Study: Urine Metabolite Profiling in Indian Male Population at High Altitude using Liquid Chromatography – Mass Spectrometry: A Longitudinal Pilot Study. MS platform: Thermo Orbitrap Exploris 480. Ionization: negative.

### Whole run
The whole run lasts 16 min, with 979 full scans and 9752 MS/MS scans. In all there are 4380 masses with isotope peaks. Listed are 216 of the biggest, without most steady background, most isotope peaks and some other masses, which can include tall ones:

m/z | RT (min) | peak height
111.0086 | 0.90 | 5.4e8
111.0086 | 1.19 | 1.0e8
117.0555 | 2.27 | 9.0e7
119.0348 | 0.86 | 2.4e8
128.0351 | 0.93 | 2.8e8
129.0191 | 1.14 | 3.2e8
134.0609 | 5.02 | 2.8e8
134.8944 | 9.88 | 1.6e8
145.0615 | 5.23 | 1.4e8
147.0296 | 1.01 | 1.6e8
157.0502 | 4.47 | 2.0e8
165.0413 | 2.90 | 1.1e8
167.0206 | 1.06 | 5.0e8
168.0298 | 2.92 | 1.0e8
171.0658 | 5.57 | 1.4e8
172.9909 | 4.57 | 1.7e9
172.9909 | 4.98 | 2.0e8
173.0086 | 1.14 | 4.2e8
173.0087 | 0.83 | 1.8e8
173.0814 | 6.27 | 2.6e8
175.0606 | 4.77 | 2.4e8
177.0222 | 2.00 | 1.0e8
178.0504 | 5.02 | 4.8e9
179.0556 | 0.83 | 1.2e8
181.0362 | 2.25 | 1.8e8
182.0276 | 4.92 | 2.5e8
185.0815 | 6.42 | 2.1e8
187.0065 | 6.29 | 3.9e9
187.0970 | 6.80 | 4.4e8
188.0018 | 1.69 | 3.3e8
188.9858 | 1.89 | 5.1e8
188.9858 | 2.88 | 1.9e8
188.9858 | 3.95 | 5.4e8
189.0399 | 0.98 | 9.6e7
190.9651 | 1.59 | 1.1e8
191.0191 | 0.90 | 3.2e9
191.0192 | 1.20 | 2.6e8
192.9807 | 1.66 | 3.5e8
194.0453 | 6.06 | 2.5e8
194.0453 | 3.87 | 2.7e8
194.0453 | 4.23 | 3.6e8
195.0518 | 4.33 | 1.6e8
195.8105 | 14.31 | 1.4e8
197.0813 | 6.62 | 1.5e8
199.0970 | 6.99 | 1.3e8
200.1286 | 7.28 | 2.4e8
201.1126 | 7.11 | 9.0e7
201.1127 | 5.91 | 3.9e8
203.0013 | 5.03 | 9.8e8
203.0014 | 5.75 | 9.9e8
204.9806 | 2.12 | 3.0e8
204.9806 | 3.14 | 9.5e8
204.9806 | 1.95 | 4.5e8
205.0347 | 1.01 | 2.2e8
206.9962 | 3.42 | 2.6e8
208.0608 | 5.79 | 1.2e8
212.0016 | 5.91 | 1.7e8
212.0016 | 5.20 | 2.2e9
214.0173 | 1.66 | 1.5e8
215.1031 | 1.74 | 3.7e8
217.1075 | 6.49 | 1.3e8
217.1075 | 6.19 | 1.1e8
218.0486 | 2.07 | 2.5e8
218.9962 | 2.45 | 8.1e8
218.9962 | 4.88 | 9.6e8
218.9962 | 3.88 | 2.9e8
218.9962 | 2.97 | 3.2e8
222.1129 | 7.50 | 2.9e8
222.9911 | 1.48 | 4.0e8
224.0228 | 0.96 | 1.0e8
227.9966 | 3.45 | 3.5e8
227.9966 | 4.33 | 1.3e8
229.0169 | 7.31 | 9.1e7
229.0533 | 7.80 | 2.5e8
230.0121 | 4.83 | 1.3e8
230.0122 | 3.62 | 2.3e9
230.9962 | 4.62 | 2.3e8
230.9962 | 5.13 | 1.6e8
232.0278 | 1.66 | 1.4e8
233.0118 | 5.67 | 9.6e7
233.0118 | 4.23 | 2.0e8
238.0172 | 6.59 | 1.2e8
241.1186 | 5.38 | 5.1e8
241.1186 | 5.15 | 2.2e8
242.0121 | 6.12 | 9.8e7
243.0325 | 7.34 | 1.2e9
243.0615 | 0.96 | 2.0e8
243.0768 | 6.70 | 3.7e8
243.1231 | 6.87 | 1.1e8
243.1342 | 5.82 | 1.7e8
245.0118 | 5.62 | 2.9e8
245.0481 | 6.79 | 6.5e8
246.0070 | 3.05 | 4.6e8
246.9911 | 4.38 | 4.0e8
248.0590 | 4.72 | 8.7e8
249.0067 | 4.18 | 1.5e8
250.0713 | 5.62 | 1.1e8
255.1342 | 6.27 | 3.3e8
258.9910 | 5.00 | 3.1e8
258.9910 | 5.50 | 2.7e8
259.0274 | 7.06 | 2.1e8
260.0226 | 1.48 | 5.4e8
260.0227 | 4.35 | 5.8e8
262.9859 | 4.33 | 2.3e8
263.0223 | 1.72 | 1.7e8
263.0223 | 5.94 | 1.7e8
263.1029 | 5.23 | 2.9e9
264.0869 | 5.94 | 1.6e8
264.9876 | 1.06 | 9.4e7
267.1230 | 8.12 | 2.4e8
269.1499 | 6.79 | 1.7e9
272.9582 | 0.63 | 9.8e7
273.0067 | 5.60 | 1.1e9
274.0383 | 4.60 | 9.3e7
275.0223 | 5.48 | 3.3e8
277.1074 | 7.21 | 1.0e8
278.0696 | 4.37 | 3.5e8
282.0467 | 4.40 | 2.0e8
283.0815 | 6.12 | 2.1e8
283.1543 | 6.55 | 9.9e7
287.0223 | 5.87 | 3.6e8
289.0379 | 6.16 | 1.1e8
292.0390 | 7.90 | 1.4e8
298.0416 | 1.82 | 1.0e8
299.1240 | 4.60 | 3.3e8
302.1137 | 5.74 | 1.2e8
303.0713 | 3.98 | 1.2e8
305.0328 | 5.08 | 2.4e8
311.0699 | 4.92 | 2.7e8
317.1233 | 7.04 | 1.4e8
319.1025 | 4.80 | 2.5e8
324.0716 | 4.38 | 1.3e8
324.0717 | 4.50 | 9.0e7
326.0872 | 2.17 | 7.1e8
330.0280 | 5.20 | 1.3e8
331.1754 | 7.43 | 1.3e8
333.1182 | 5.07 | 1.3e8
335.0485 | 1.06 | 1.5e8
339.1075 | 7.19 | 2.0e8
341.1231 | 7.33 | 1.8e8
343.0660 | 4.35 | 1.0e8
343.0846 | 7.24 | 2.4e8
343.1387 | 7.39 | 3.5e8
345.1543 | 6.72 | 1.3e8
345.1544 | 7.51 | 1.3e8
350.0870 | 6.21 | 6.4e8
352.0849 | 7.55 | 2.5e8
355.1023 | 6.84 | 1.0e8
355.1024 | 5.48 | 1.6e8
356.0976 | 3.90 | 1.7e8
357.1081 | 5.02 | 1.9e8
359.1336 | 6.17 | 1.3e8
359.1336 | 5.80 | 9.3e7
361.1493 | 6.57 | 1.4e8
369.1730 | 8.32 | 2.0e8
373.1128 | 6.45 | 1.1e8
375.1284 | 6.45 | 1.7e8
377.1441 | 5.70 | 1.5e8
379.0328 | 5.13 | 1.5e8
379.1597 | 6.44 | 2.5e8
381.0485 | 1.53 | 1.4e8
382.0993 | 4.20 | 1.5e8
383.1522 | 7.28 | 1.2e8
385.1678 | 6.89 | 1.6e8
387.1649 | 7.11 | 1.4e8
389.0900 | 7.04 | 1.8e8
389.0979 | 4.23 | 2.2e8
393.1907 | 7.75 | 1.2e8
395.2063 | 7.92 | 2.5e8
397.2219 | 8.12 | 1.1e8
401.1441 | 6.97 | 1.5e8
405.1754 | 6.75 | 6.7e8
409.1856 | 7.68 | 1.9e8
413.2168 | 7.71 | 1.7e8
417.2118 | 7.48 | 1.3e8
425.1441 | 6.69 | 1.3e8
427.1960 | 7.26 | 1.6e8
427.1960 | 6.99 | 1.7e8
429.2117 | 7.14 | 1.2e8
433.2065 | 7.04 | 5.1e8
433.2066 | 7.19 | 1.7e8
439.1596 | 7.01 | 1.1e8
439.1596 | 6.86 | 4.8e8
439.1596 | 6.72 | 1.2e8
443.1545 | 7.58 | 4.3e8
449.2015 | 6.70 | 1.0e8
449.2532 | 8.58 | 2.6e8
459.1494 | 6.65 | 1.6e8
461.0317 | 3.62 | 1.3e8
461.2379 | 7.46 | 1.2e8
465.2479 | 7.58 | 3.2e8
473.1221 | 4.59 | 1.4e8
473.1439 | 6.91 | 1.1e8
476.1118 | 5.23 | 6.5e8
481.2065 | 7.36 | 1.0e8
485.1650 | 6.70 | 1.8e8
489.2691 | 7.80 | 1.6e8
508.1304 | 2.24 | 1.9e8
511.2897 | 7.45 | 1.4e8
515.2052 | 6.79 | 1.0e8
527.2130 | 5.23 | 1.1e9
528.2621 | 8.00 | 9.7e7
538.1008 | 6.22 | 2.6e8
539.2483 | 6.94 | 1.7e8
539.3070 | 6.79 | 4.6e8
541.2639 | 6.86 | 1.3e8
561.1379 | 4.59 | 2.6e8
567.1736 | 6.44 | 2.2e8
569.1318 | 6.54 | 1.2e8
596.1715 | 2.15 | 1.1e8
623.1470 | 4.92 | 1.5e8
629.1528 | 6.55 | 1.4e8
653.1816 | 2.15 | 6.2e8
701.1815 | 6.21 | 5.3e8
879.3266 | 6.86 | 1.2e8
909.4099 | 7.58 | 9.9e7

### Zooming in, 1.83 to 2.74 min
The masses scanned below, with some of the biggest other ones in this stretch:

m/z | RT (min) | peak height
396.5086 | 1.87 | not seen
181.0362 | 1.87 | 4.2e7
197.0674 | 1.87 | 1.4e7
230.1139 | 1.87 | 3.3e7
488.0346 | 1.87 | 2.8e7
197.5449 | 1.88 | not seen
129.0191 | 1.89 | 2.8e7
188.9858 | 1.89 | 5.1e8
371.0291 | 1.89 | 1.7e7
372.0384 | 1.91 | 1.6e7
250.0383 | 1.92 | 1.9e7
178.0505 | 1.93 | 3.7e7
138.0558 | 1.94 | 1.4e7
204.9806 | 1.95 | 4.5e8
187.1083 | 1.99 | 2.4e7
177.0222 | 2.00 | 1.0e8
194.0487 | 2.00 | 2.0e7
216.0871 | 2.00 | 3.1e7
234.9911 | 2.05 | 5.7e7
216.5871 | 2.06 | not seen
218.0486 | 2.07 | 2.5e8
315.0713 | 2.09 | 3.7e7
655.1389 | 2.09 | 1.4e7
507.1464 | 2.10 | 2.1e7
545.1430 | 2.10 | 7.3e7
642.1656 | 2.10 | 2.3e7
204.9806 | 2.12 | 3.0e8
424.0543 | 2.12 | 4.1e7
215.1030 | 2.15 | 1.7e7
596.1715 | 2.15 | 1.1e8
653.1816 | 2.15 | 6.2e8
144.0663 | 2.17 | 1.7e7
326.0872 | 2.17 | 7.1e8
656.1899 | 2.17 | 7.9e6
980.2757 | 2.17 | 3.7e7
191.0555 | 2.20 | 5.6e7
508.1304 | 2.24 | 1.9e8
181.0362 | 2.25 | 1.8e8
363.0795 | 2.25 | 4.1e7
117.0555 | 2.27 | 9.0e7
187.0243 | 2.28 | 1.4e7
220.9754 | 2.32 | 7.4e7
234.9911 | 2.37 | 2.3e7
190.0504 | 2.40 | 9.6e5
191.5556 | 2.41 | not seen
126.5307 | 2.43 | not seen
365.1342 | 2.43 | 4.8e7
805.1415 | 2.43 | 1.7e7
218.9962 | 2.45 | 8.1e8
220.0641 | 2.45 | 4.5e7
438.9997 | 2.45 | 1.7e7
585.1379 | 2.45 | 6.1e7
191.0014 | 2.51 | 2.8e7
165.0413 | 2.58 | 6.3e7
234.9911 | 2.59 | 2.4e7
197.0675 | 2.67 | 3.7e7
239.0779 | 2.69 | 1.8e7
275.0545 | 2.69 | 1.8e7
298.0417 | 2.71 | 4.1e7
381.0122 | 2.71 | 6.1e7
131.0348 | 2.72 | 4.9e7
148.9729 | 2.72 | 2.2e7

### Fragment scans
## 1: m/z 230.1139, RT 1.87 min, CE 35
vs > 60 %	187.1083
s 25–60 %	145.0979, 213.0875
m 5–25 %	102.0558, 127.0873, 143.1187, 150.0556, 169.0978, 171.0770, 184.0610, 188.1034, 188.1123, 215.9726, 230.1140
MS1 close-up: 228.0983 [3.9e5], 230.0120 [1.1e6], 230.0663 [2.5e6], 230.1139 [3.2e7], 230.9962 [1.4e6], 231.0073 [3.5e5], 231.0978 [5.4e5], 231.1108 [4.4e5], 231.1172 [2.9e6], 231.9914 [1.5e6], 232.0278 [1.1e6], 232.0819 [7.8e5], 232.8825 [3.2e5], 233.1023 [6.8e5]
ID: [M-H]- of C9H17N3O4, probably N-acetylhomocitrulline, CC(=O)NC(CCCCNC(N)=O)C(=O)O. Class: Carboxylic acids and derivatives.
Assigned peaks:
  102.0558: C4H8NO2-
  127.0873: C6H11N2O-
  143.1187: C7H15N2O- (C2HNO3 lost)
  145.0979: C6H13N2O2- (C3H3NO2 lost)
  150.0556: C8H8NO2-
  169.0978: C8H13N2O2- (CH3NO2 lost)
  171.0770: C7H11N2O3- (*C(CCCCNC(N)=O)C(=O)O)
  184.0610: C8H10NO4- (CH6N2 lost)
  187.1083: C8H15N2O3- (HNCO lost)
  188.1034: C7H14N3O3- (C2H2O lost)
  213.0875: C9H13N2O4- (NH3 lost)
  230.1140: precursor
Candidates for C9H17N3O4 [M-H]-, with the chance of each:
  N-acetylhomocitrulline, CC(=O)NC(CCCCNC(N)=O)C(=O)O (73%)
  other (27%)

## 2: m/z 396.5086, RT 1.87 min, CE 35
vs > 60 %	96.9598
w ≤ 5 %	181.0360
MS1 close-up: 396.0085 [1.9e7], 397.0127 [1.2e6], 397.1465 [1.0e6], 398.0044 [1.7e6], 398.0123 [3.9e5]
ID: Reads as inorganic or metal-containing ion.

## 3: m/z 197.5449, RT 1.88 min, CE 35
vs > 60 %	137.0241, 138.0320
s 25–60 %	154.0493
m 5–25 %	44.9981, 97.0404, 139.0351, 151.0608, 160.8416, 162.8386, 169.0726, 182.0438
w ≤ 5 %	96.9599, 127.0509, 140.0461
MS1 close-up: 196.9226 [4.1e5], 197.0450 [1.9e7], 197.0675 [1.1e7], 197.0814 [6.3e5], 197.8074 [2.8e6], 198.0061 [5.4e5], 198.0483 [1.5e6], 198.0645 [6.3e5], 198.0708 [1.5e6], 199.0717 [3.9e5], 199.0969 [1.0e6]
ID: Not annotated.

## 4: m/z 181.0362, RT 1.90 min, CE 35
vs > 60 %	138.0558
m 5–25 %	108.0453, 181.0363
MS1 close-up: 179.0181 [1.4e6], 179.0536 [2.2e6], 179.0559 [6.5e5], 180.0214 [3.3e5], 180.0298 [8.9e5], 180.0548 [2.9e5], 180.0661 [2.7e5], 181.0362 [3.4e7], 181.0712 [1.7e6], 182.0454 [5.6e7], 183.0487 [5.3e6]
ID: Likely formula C6H6N4O3 ([M-H]-, ion C6H5N4O3-). Much of the strong signal is not assigned to this ion.

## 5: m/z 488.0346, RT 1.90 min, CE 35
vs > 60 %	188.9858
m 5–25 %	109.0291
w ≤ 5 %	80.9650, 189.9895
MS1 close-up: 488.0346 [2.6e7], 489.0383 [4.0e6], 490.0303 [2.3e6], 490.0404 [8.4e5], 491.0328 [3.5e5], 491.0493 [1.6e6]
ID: Reads as inorganic or metal-containing ion.

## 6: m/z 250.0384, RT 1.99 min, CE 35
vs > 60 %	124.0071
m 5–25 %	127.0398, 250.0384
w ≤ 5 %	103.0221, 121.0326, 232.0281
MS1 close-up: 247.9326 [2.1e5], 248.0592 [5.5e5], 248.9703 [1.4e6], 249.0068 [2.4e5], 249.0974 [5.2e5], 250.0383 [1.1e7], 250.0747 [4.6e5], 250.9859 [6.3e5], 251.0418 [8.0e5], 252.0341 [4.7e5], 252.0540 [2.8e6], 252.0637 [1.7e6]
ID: Likely formula C8H13NO6S ([M-H]-, ion C8H12NO6S-).
Assigned peaks:
  121.0326: C4H9O2S-
  124.0071: C2H6NO3S-
  127.0398: C6H7O3-
  250.0384: precursor

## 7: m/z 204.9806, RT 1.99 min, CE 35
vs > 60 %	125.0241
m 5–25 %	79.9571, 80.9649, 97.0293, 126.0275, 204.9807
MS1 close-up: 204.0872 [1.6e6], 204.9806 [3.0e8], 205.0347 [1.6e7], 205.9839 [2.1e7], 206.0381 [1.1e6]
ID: Likely formula C6H6O6S ([M-H]-, ion C6H5O6S-). Class: Organic sulfuric acids and derivatives.
Assigned peaks:
  80.9649: HO3S-
  97.0293: C5H5O2-
  125.0241: C6H5O3- (SO3 lost)
  204.9807: precursor
Candidates for C6H6O6S [M-H]-, with the chance of each:
  Pyrogallol-2-O-sulfate, O=S(=O)(O)Oc1c(O)cccc1O (6%)
  4-hydroxycatechol sulfate, O=S(=O)(O)Oc1cc(O)ccc1O (6%)
  Pyrogallol-1-O-sulphate, O=S(=O)(O)Oc1cccc(O)c1O (4%)
  (3,4-dihydroxyphenyl) hydrogen sulfate, O=S(=O)(O)Oc1ccc(O)c(O)c1 (in silico) (4%)
  other (80%)

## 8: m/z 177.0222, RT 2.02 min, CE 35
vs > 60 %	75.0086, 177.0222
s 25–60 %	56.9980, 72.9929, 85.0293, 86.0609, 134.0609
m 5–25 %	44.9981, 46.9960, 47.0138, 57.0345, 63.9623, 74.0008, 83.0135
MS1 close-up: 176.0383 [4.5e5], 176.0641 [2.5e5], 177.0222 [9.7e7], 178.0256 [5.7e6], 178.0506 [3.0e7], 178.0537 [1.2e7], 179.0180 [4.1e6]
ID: Tentatively 2,3-dihydroxy-5-methylthio-4-pentenoic acid, CSC=CC(O)C(O)C(=O)O (C6H10O4S, [M-H]-).
Assigned peaks:
  44.9981: CHO2-
  46.9960: CH3S-
  47.0138: CH3O2-
  56.9980: C2HO2-
  57.0345: C3H5O-
  72.9929: C2HO3-
  75.0086: C2H3O3-
  83.0135: C4H3O2- (C2H6O2S lost)
  85.0293: C4H5O2- (C2H4O2S lost)
  177.0222: precursor
Candidates for C6H10O4S [M-H]-, with the chance of each:
  2,3-dihydroxy-5-methylthio-4-pentenoic acid, CSC=CC(O)C(O)C(=O)O (52%)
  3-hydroxy-5-methylsulfanyloxolane-2-carboxylic acid, CSC1CC(O)C(C(=O)O)O1 (5%)
  other (43%)

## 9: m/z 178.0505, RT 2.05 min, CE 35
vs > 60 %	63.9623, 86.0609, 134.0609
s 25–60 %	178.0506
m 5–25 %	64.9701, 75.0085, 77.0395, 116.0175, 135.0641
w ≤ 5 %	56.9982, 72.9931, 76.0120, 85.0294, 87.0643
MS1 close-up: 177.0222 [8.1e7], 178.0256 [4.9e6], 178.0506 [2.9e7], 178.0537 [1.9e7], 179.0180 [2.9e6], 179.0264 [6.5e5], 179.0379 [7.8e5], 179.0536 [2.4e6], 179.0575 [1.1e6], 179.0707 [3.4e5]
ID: Tentatively Hippuric acid, O=C(O)CNC(=O)c1ccccc1 (C9H9NO3, [M-H]-).

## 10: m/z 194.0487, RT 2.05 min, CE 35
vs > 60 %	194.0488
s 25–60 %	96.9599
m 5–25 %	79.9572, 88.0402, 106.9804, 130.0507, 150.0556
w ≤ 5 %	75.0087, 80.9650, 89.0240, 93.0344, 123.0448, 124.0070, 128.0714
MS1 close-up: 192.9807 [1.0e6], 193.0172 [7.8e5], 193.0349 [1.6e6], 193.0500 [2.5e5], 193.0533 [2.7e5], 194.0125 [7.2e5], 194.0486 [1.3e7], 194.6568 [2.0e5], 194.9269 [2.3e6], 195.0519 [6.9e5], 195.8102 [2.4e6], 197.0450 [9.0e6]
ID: Likely formula C6H13NO4S ([M-H]-, ion C6H12NO4S-).
Assigned peaks:
  75.0087: C2H3O3-
  80.9650: HO3S-
  88.0402: C3H6NO2-
  89.0240: C3H5O3-
  93.0344: C6H5O-
  96.9599: HO4S- (C6H11N lost)
  106.9804: C2H3O3S- (C4H9NO lost)
  124.0070: C2H6NO3S- (C4H6O lost)
  130.0507: C5H8NO3- (CH4OS lost)
  194.0488: precursor

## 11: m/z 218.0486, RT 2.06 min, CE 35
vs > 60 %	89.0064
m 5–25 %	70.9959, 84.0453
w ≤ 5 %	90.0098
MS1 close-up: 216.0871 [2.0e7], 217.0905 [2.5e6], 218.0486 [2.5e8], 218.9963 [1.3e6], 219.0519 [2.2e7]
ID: Likely formula C8H13NO4S ([M-H]-, ion C8H12NO4S-). Class: Carboxylic acids and derivatives.
Assigned peaks:
  70.9959: C3H3S-
  84.0453: C4H6NO-
  89.0064: C3H5OS-
Candidates for C8H13NO4S [M-H]-, with the chance of each:
  CC(=O)NC(CSC=CCO)C(=O)O (in silico) (10%)
  N-acetyl-S-(1Z)-propenyl-cysteine-sulfoxide, CC=CS(=O)CC(NC(C)=O)C(=O)O (9%)
  other (81%)

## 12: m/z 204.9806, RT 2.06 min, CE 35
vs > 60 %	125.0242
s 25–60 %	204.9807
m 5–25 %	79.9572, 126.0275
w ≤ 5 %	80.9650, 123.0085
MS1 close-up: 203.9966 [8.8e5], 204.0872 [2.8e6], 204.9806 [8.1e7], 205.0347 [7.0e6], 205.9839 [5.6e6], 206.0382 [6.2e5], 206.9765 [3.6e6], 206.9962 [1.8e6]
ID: Likely formula C6H6O6S ([M-H]-, ion C6H5O6S-). Class: Organic sulfuric acids and derivatives.
Assigned peaks:
  80.9650: HO3S-
  125.0242: C6H5O3- (SO3 lost)
  204.9807: precursor
Candidates for C6H6O6S [M-H]-, with the chance of each:
  Pyrogallol-2-O-sulfate, O=S(=O)(O)Oc1c(O)cccc1O (6%)
  4-hydroxycatechol sulfate, O=S(=O)(O)Oc1cc(O)ccc1O (6%)
  Pyrogallol-1-O-sulphate, O=S(=O)(O)Oc1cccc(O)c1O (4%)
  (3,4-dihydroxyphenyl) hydrogen sulfate, O=S(=O)(O)Oc1ccc(O)c(O)c1 (in silico) (4%)
  other (80%)

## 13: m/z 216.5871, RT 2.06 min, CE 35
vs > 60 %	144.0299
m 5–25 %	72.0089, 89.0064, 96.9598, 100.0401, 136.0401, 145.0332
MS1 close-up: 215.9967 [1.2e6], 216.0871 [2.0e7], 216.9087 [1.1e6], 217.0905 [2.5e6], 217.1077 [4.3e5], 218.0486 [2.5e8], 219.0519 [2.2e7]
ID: No confident match or formula.

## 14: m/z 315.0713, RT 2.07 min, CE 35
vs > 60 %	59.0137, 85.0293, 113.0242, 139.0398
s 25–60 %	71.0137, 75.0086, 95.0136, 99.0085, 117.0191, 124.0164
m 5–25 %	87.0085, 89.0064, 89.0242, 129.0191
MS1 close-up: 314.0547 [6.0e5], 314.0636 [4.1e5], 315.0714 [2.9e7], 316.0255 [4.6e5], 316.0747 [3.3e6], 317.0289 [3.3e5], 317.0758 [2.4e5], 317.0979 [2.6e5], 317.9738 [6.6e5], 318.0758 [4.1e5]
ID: Tentatively COc1cccc(OC2OC(C(=O)O)C(O)C(O)C2O)c1O or a related isomer (C13H16O9, [M-H]-). Class: Organooxygen compounds.
Assigned peaks:
  59.0137: C2H3O2-
  71.0137: C3H3O2-
  75.0086: C2H3O3-
  85.0293: C4H5O2-
  87.0085: C3H3O3-
  89.0242: C3H5O3-
  95.0136: C5H3O2-
  99.0085: C4H3O3-
  113.0242: C5H5O3-
  117.0191: C4H5O4-
  124.0164: C6H4O3-•
  129.0191: C5H5O4-
  139.0398: C7H7O3-

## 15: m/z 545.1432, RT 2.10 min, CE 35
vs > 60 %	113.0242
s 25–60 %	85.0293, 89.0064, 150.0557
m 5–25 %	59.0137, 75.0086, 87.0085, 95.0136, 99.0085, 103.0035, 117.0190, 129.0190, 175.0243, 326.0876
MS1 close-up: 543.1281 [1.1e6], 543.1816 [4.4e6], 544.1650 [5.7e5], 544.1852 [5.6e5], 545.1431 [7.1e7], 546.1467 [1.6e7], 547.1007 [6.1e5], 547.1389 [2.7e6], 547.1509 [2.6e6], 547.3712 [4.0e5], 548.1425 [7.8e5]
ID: Low-mass fragments fit 129.0190 C5H5O4-, 117.0190 C4H5O4-, 113.0242 C5H5O3-, 103.0035 C3H3O4-, 99.0085 C4H3O3-, 95.0136 C5H3O2-, 87.0085 C3H3O3-, 85.0293 C4H5O2-, 75.0086 C2H3O3-, 59.0137 C2H3O2-. Often a marker: 113.0242 (hexuronic acid or hexose fragment); isomers are possible. Candidate ion formulas, none certain: C22H29N2O12S-, score 0.48.

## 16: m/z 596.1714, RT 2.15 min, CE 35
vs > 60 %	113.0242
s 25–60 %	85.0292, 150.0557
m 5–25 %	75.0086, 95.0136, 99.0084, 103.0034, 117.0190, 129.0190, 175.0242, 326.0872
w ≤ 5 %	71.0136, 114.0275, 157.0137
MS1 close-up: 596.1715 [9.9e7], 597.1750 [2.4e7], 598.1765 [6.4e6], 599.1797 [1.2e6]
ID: Candidate ion formulas, none certain: C25H30N3O14-, score 0.80. The first would be C25H31N3O14 as [M-H]-. If C25H30N3O14-: fragment formulas: 326.0872 C14H16NO8-, 175.0242 C6H7O6-, 157.0137 C6H5O5-, 150.0557 C8H8NO2-, 129.0190 C5H5O4-, 117.0190 C4H5O4-, 113.0242 C5H5O3-, 103.0034 C3H3O4-, 99.0084 C4H3O3-, 95.0136 C5H3O2-, 85.0292 C4H5O2-, 75.0086 C2H3O3-.

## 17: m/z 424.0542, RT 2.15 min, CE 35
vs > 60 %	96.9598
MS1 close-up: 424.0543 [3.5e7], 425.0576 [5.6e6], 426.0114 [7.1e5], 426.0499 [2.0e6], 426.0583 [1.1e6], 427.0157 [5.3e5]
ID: Tentative composition C14H18NO12S-.
Assigned peaks:
  96.9598: HO4S-
Candidates for C14H19NO12S [M-H]-, with the chance of each:
  Cc1ncc(COS(=O)(=O)O)c(CO)c1OC1OC(C(=O)O)C(O)C(O)C1O (in silico) (7%)
  Cc1ncc(CO)c(COS(=O)(=O)O)c1OC1OC(C(=O)O)C(O)C(O)C1O (in silico) (3%)
  Cc1ncc(COS(=O)(=O)O)c(COC2OC(C(=O)O)C(O)C(O)C2O)c1O (in silico) (3%)
  other (87%)

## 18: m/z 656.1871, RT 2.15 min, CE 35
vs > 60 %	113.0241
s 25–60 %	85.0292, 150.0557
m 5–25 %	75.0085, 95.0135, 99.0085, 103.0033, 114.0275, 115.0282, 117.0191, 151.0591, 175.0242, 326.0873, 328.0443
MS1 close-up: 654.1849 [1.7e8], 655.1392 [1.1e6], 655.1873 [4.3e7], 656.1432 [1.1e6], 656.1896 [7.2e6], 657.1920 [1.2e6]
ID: Low-mass fragments fit 117.0191 C4H5O4-, 113.0241 C5H5O3-, 103.0033 C3H3O4-, 99.0085 C4H3O3-, 95.0135 C5H3O2-, 85.0292 C4H5O2-, 75.0085 C2H3O3-. Often a marker: 113.0241 (hexuronic acid or hexose fragment); isomers are possible.

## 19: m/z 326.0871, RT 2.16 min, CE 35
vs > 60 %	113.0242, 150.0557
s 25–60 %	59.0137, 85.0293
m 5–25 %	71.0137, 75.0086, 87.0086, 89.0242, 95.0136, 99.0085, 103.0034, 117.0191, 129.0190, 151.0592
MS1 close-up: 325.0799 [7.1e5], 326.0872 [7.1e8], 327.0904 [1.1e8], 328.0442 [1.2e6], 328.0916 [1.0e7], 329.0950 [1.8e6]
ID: Neutral formula C14H17NO8 ([M-H]-); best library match Acetaminophen glucuronide, SMILES CC(O)=Nc1ccc(OC2OC(C(=O)O)C(O)C(O)C2O)cc1. Stereochemistry is not determined. Compound class: Organic oxygen compounds > Organooxygen compounds.
Assigned peaks:
  59.0137: C2H3O2-
  71.0137: C3H3O2-
  75.0086: C2H3O3-
  85.0293: C4H5O2-
  87.0086: C3H3O3-
  89.0242: C3H5O3-
  95.0136: C5H3O2-
  99.0085: C4H3O3-
  103.0034: C3H3O4-
  113.0242: C5H5O3-
  117.0191: C4H5O4-
  129.0190: C5H5O4-
  150.0557: C8H8NO2-

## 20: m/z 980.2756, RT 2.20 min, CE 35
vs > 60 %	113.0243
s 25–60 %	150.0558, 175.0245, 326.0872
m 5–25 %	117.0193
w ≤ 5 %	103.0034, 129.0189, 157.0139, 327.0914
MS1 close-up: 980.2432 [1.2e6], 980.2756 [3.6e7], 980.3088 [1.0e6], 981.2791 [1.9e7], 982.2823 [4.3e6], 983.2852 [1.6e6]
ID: Low-mass fragments fit 117.0193 C4H5O4-, 113.0243 C5H5O3-. Often a marker: 113.0243 (hexuronic acid or hexose fragment); isomers are possible.

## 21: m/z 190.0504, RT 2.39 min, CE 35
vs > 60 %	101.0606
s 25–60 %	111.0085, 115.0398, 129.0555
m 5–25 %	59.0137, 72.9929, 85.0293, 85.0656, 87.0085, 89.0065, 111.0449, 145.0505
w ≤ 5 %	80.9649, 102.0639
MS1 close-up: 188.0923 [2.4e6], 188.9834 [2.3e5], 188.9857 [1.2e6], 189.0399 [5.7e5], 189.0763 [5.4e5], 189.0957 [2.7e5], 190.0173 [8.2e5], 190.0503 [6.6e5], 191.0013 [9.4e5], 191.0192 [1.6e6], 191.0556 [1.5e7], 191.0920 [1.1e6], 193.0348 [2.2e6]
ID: Low-mass fragments fit 111.0449 C6H7O2-, 111.0085 C5H3O3-, 59.0137 C2H3O2-. The spectrum may be mixed.

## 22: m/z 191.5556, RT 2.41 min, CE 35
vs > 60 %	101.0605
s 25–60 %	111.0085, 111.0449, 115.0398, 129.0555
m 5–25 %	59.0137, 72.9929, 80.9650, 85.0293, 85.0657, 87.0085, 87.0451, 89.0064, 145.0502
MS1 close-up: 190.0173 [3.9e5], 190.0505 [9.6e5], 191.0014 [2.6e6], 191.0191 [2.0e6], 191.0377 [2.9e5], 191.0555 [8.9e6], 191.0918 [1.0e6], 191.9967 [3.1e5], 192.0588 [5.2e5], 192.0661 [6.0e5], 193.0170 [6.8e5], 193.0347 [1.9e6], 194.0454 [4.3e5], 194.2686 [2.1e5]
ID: Not annotated.

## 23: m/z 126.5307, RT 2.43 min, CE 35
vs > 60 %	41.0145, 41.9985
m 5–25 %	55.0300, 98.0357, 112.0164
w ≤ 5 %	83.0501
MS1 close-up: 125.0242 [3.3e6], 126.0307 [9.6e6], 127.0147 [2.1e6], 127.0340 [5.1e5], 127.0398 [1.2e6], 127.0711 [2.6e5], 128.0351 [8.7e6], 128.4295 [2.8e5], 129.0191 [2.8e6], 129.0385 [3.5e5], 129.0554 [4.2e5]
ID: Unknown.

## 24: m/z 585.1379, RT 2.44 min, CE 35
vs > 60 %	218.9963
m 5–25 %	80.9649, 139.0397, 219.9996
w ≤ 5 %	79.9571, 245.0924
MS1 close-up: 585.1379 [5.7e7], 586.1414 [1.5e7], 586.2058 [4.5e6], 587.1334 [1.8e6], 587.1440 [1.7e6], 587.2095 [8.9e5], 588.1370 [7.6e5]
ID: Low-mass fragments fit 139.0397 C7H7O3-. Candidate ion formulas, none certain: C24H29N2O13S-, score 0.21; C31H23F2N4O4S-, score 0.19.

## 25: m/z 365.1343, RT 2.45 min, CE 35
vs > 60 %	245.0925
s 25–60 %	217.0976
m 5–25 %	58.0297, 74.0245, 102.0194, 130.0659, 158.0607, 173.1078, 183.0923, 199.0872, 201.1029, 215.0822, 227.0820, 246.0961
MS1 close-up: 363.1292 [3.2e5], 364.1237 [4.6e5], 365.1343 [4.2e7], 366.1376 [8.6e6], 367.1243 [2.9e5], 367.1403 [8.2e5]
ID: Tentatively Tryptophan 2-C-mannoside, NC(Cc1c(C2OC(CO)C(O)C(O)C2O)[nH]c2ccccc12)C(=O)O or a related isomer (C17H22N2O7, [M-H]-).
Assigned peaks:
  58.0297: C2H4NO-
  74.0245: C2H4NO2-
  102.0194: C3H4NO3-
  130.0659: C9H8N-
  158.0607: C10H8NO-
  173.1078: C11H13N2-
  183.0923: C12H11N2-
  199.0872: C12H11N2O-
  201.1029: C12H13N2O-
  215.0822: C12H11N2O2-
  217.0976: C12H13N2O2-
  227.0820: C13H11N2O2-
  245.0925: C13H13N2O3-
Candidates for C17H22N2O7 [M-H]-, with the chance of each:
  Tryptophan 2-C-mannoside, NC(Cc1c(C2OC(CO)C(O)C(O)C2O)[nH]c2ccccc12)C(=O)O (39%)
  O=C(O)C1Cc2c([nH]c3ccccc23)C(C(O)C(O)C(O)C(O)CO)N1 (13%)
  other (48%)

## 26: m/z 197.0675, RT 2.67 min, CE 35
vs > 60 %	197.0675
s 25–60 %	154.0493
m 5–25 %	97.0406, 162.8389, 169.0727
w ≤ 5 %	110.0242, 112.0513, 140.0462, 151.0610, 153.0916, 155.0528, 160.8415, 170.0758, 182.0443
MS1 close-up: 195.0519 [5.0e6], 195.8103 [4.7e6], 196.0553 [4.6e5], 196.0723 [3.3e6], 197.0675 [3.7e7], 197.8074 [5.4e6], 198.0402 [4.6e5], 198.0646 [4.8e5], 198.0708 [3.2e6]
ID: Ion formula C7H9N4O3-; adduct and structure open. Class: Diazines.
Assigned peaks:
  97.0406: C4H5N2O-
  110.0242: C5H4NO2- (C2H5N3O lost)
  140.0462: C5H6N3O2- (C2H3NO lost)
  154.0493: C5H6N4O2-•
  169.0727: C6H9N4O2- (CO lost)
  182.0443: C6H6N4O3-•
  197.0675: precursor

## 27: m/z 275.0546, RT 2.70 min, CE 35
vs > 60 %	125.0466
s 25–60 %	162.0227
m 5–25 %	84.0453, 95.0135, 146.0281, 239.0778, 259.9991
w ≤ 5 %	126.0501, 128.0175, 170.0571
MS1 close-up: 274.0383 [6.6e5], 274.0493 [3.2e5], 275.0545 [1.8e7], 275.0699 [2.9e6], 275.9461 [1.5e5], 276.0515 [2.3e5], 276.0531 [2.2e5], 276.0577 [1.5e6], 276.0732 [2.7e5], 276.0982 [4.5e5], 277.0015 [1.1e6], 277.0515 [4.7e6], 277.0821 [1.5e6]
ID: Likely formula C9H12N4O4 ([M+Cl]-, ion C9H12ClN4O4-). Another ion of the same compound would help confirm this.
Assigned peaks:
  84.0453: C4H6NO-
  125.0466: C4H5N4O-
  170.0571: C6H8N3O3-
  239.0778: C9H11N4O4- (HCl lost)

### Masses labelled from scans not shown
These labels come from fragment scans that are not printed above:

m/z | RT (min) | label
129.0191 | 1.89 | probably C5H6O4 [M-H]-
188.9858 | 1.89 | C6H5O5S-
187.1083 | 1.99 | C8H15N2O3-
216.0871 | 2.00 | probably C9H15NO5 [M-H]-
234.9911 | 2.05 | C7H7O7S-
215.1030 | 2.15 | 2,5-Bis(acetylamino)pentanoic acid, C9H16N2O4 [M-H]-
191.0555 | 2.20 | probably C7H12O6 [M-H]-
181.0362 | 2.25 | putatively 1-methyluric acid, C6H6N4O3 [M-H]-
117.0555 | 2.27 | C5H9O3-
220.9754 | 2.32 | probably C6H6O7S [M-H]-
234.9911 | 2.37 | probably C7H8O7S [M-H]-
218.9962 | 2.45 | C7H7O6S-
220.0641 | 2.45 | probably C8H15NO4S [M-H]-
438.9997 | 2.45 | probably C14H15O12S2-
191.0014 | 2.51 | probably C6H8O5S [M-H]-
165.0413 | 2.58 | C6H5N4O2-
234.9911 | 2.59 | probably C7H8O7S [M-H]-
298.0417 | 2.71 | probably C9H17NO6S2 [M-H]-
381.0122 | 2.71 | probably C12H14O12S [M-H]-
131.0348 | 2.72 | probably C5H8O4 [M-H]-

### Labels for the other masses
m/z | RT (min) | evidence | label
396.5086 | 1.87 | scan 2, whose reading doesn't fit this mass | unlabelled
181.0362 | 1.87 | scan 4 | probably C6H6N4O3 [M-H]- (the spectrum may be mixed)
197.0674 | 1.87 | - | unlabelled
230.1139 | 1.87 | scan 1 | likely N-acetylhomocitrulline, C9H17N3O4 [M-H]-
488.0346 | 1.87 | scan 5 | probably an inorganic or metal-containing ion
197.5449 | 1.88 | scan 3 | unlabelled
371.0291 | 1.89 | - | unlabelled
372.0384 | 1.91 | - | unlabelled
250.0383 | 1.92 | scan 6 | probably C8H13NO6S [M-H]-
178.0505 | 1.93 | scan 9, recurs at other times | tentatively Hippuric acid, C9H9NO3 [M-H]- (perhaps background, or a peak's tail)
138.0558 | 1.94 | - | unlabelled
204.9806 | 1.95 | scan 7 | probably C6H6O6S [M-H]-
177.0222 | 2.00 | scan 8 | tentatively 2,3-dihydroxy-5-methylthio-4-pentenoic acid, C6H10O4S [M-H]-
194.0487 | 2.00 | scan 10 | probably C6H13NO4S [M-H]-
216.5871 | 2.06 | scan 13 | unlabelled
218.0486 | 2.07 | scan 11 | probably C8H13NO4S [M-H]-
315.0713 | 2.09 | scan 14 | tentatively COc1cccc(OC2OC(C(=O)O)C(O)C(O)C2O)c1O or an isomer, C13H16O9 [M-H]-
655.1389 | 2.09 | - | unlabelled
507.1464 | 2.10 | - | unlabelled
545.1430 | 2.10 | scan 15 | unlabelled
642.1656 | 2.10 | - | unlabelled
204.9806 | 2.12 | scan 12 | probably C6H6O6S [M-H]-
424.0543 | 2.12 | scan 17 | tentatively C14H18NO12S-
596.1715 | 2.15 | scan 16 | unlabelled
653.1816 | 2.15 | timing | probably [2M-H]- of the molecule that gives 326.0872 (putatively Acetaminophen glucuronide or an isomer)
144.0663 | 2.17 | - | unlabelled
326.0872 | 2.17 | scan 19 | putatively Acetaminophen glucuronide or an isomer, C14H17NO8 [M-H]-
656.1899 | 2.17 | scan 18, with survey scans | probably an isotope peak of 653.1816
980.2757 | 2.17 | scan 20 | unlabelled
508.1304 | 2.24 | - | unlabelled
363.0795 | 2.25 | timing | probably [2M-H]- of the molecule that gives 181.0362 (putatively 1-methyluric acid)
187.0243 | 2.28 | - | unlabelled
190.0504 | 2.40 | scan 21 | unlabelled
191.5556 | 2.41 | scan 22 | unlabelled
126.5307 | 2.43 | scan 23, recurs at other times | unlabelled (perhaps background, or a peak's tail)
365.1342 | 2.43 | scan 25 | tentatively Tryptophan 2-C-mannoside or an isomer, C17H22N2O7 [M-H]-
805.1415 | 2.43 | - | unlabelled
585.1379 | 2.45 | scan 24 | unlabelled
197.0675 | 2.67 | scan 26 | C7H9N4O3-
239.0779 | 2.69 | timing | probably [M-H]- of the molecule that gives 275.0545 (C9H12N4O4)
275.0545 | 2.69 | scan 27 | probably C9H12N4O4 [M+Cl]-
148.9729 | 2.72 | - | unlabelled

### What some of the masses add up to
- At 2.17 min, 2 masses probably come from one molecule, putatively Acetaminophen glucuronide or an isomer (C14H17NO8): 326.0872 [M-H]- and 653.1816 [2M-H]-.
- At 2.25 min, 2 masses probably come from one molecule, putatively 1-methyluric acid (C6H6N4O3): 181.0362 [M-H]- and 363.0795 [2M-H]-.
- At 2.69 min, 2 masses probably come from one molecule, C9H12N4O4: 275.0545 [M+Cl]- and 239.0779 [M-H]-.